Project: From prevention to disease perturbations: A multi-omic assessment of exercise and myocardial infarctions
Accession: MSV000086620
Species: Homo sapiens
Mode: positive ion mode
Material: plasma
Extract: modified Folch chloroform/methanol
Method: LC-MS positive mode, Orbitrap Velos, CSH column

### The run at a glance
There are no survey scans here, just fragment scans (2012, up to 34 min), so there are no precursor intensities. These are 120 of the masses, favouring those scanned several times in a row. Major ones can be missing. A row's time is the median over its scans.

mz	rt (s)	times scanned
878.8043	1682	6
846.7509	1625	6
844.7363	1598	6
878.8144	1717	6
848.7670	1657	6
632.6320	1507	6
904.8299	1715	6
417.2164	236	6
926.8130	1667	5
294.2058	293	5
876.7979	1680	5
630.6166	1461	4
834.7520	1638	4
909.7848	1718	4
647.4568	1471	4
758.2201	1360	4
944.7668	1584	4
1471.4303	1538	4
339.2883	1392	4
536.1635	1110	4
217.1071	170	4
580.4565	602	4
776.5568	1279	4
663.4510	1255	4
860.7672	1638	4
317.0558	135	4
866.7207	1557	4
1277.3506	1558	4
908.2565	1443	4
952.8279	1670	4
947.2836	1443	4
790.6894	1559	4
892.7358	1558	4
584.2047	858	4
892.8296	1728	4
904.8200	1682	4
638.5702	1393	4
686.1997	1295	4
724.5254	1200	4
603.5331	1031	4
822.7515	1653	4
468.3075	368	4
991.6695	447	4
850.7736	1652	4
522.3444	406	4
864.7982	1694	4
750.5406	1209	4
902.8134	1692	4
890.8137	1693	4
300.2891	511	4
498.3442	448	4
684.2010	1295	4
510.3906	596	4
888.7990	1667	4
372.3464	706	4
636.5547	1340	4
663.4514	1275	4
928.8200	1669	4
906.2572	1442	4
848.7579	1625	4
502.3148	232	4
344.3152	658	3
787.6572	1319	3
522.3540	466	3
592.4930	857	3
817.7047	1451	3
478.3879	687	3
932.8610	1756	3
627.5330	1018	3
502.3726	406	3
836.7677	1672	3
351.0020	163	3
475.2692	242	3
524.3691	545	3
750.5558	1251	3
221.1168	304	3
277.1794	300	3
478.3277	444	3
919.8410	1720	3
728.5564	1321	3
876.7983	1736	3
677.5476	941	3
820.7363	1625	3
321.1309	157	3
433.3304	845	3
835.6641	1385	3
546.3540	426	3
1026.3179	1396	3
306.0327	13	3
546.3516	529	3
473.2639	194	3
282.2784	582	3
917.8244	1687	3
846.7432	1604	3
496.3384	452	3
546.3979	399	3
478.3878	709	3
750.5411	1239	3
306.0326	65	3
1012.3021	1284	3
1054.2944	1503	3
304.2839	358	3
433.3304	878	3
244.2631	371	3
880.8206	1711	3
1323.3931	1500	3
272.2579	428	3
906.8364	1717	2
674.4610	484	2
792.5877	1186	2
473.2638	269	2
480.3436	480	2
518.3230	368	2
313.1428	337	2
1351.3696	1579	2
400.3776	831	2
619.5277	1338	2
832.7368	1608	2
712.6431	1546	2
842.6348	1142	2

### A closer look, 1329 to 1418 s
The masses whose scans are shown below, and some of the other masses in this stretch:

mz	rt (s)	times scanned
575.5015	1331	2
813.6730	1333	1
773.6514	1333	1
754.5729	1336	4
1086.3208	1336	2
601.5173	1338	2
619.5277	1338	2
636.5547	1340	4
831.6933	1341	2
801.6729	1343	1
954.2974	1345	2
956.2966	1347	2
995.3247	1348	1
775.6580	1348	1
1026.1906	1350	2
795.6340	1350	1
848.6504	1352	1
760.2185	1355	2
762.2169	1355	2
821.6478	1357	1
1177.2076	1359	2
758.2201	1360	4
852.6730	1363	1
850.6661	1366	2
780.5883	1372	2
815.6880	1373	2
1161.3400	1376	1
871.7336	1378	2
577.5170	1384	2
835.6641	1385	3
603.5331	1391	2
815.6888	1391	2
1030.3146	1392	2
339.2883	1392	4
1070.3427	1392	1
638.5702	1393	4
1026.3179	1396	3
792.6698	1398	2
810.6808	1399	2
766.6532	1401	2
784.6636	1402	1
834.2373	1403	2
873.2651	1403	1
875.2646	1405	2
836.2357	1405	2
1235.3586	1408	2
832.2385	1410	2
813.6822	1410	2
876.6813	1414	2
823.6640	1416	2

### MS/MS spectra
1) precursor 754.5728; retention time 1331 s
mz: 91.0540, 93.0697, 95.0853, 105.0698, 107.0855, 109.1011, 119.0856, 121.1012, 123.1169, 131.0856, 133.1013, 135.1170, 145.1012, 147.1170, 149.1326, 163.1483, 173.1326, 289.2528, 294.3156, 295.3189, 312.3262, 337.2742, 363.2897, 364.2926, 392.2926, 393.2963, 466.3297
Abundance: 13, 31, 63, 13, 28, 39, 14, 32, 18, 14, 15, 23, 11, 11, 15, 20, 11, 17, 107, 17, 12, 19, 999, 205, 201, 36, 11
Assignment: The ion is C43H81NO7P+. Confidence 1.00. Class: Glycerophospholipids.
Peak formulas, by exact mass: 95.0853 C7H11+; 294.3156 C20H40N+; 363.2897 C23H39O3+; 392.2926 C20H43NO4P+

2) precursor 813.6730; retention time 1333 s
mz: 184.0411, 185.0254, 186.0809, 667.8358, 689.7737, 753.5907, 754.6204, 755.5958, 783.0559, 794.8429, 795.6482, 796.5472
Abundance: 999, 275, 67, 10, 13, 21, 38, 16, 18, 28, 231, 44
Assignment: Tentative composition C47H92N2O6P+. The selected precursor is its M+2 isotope peak.

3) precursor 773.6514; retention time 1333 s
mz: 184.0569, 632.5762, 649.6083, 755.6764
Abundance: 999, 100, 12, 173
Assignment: Tentative composition C44H90N2O6P+. A better scan would help confirm this. Much of the strong signal is not assigned to this ion.

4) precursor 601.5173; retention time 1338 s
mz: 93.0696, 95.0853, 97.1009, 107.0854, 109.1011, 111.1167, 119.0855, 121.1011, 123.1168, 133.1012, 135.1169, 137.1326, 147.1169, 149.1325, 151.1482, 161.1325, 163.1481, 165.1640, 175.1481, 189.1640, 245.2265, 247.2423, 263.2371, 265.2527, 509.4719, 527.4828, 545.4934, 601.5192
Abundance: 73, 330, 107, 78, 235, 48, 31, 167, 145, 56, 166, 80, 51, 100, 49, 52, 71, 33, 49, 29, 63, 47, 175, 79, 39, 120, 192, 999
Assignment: Tentative composition C39H69O4+. Confidence 0.85.
Peak formulas, by exact mass: 93.0696 C7H9+; 95.0853 C7H11+; 97.1009 C7H13+; 107.0854 C8H11+; 109.1011 C8H13+; 111.1167 C8H15+; 119.0855 C9H11+; 121.1011 C9H13+; 123.1168 C9H15+; 133.1012 C10H13+; 135.1169 C10H15+; 137.1326 C10H17+; 147.1169 C11H15+; 149.1325 C11H17+; 151.1482 C11H19+; 161.1325 C12H17+; 163.1481 C12H19+; 165.1640 C12H21+; 175.1481 C13H19+; 189.1640 C14H21+; 245.2265 C18H29+; 247.2423 C18H31+; 263.2371 C18H31O+; 265.2527 C18H33O+; 509.4719 C36H61O+ (C3H8O3 lost); 527.4828 C36H63O2+ (C3H6O2 lost); 545.4934 C36H65O3+ (C3H4O lost); 601.5192 C39H69O4+ precursor

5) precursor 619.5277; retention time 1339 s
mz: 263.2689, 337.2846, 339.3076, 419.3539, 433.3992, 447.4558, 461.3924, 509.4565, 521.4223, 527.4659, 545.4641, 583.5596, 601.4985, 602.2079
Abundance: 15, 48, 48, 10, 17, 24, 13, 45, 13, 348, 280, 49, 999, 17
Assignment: The ion is C39H71O5+. A better scan would help confirm this. Much of the strong signal is not assigned to this ion.

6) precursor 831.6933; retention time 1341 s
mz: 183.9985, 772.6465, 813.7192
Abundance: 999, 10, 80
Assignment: Tentative composition C47H96N2O7P+. A better scan would help confirm this.

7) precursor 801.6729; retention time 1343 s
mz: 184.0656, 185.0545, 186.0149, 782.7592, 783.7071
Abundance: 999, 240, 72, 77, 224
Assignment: Tentative composition C46H92N2O6P+. The selected precursor is its M+2 isotope peak.

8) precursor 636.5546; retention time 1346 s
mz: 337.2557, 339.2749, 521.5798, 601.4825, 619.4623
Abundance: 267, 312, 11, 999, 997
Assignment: The ion is C39H74NO5+. A better scan would help confirm this. Much of the strong signal is not assigned to this ion.

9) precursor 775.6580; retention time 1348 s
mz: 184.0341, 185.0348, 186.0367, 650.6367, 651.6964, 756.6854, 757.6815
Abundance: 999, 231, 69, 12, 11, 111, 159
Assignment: Tentative composition C44H90N2O6P+. The selected precursor is its M+2 isotope peak.

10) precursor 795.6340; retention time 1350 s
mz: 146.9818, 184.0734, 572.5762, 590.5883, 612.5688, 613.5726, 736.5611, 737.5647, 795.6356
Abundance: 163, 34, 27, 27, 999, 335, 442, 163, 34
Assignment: Likely formula C44H89N2O6P ([M+Na]+, ion C44H89N2NaO6P+). Confidence 0.78. Class: Sphingolipids.
Peak formulas, by exact mass: 146.9818 C2H5NaO4P+; 736.5611 C41H80NNaO6P+ (C3H9N lost); 795.6356 C44H89N2NaO6P+ precursor

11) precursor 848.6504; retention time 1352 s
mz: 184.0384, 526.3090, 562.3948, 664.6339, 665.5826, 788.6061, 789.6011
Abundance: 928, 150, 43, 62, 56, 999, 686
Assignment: Likely formula C50H90NO7P ([M+H]+, ion C50H91NO7P+). A better scan would help confirm this. Confidence 0.75.
Peak formulas, by exact mass: 184.0384 C11H6NO2+; 665.5826 C38H82O6P+; 788.6061 C48H85O6P+•; 789.6011 C47H84NO6P+•

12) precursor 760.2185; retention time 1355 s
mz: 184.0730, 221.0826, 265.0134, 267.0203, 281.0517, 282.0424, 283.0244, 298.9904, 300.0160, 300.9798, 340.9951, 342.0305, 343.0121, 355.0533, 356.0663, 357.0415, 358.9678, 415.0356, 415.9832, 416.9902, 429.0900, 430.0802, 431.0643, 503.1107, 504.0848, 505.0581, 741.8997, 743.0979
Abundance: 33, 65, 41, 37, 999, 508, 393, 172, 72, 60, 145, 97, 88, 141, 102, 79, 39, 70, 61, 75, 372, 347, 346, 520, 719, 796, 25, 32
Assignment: Likely siloxane background ion. A better scan would help confirm this. Confidence 0.93.

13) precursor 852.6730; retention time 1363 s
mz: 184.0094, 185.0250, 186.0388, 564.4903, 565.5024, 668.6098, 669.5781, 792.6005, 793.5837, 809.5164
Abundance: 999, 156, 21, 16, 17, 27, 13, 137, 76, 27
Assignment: Tentative composition C50H93NO7P+. The selected precursor is its M+2 isotope peak.

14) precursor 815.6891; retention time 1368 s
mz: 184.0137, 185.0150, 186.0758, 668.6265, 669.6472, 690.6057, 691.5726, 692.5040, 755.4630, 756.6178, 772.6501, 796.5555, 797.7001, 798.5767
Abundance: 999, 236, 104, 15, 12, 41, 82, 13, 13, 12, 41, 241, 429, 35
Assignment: Tentative composition C47H94N2O6P+. The selected precursor is its M+2 isotope peak.

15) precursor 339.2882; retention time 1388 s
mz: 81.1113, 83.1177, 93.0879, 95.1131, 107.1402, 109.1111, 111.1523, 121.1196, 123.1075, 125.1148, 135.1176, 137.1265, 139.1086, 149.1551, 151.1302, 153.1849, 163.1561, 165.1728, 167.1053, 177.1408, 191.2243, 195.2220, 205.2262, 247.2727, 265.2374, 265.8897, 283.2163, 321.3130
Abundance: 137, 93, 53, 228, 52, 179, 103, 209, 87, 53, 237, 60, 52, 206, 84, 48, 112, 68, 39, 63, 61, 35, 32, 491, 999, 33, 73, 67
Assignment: The ion is C21H39O3+. A better scan would help confirm this. Much of the strong signal is not assigned to this ion.

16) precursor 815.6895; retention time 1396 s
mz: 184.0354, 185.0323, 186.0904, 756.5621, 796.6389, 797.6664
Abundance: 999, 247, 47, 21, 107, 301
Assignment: Tentative composition C47H94N2O6P+. The selected precursor is its M+2 isotope peak.

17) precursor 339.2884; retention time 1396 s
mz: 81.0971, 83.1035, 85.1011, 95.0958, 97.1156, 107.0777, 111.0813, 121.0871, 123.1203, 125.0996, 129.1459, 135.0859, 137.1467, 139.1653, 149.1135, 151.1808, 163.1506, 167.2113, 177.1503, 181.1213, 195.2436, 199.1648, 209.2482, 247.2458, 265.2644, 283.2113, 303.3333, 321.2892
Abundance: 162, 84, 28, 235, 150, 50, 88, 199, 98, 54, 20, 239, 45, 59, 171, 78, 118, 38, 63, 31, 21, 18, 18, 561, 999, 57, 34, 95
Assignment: The ion is C21H39O3+. A better scan would help confirm this. Much of the strong signal is not assigned to this ion.

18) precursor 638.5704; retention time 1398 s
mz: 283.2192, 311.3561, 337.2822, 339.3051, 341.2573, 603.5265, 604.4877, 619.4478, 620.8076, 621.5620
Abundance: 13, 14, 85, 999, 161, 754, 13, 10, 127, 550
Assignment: Likely formula C39H72O5 ([M+NH4]+, ion C39H76NO5+).

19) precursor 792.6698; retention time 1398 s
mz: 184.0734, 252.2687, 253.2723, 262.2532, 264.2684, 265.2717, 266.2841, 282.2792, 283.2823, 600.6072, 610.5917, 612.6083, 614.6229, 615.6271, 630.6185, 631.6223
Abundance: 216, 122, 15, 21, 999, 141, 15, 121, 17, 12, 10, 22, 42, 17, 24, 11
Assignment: Probably HexCer 42:2;O2, C48H91NO8, as [M+H-H2O]+. Confidence 0.80.
Peak formulas, by exact mass: 252.2687 C17H34N+; 264.2684 C18H34N+; 282.2792 C18H36NO+; 614.6229 C42H80NO+

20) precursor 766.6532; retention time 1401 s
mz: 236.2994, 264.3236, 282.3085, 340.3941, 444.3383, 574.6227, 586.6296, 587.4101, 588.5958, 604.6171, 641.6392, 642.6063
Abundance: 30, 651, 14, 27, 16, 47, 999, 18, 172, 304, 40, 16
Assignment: Likely formula C46H89NO8 ([M+H-H2O]+, ion C46H88NO7+). A better scan would help confirm this. Confidence 0.92.
Peak formulas, by exact mass: 586.6296 C41H80N+

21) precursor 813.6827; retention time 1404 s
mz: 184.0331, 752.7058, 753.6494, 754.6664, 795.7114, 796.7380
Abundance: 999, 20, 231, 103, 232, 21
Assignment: Tentative composition C47H94N2O6P+. A better scan would help confirm this. Much of the strong signal is not assigned to this ion.

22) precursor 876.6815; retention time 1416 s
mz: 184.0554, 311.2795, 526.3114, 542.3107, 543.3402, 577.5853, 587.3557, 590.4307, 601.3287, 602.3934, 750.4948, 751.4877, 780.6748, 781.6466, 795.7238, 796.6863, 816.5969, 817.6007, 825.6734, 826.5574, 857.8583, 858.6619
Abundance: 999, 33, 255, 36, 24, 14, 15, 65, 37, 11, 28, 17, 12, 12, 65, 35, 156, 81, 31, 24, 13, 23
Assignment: Tentative composition C52H95NO7P+. A better scan would help confirm this. Much of the strong signal is not assigned to this ion.

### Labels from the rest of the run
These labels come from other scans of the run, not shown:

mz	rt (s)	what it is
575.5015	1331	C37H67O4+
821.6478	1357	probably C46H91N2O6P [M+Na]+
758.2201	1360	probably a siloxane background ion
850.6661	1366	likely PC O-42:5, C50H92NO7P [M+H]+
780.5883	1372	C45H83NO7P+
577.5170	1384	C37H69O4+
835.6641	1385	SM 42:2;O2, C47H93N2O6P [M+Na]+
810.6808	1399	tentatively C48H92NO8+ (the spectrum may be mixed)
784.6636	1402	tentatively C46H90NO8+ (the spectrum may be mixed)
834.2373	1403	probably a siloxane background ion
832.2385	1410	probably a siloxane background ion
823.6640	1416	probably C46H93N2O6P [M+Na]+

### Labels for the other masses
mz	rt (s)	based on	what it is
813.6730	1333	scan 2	perhaps an isotope peak of C47H92N2O6P+
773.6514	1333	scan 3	tentatively C44H90N2O6P+ (the spectrum may be mixed)
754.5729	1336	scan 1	C43H81NO7P+
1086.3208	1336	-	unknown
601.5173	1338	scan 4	tentatively C39H69O4+
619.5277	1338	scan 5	probably C39H71O5+ (the spectrum may be mixed)
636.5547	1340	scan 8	probably C39H74NO5+ (the spectrum may be mixed)
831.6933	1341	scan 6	tentatively C47H96N2O7P+
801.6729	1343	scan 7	perhaps an isotope peak of C46H92N2O6P+
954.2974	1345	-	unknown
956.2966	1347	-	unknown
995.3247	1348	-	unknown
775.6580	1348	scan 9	perhaps an isotope peak of C44H90N2O6P+
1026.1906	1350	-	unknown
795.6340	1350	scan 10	probably C44H89N2O6P [M+Na]+
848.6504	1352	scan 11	probably C50H90NO7P [M+H]+
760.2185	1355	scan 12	probably a siloxane background ion
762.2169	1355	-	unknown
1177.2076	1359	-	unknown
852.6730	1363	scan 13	perhaps an isotope peak of C50H93NO7P+
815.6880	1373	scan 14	perhaps an isotope peak of C47H94N2O6P+
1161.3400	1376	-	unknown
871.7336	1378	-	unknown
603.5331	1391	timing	probably [M+H-H2O]+ of the molecule that gives 638.5702 (C39H72O5)
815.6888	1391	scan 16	perhaps an isotope peak of C47H94N2O6P+
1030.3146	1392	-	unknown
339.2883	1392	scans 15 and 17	probably C21H39O3+ (the spectrum may be mixed)
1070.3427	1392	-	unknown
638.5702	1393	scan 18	probably C39H72O5 [M+NH4]+
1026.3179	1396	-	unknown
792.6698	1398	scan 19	likely HexCer 42:2;O2, C48H91NO8 [M+H-H2O]+
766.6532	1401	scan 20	probably C46H89NO8 [M+H-H2O]+
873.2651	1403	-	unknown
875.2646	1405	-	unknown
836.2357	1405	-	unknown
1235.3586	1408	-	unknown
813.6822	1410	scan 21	tentatively C47H94N2O6P+ (the spectrum may be mixed)
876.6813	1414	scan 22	tentatively C52H95NO7P+ (the spectrum may be mixed)

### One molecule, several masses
- At 1393 s, 2 masses probably come from one molecule, C39H72O5: 638.5702 [M+NH4]+ and 603.5331 [M+H-H2O]+.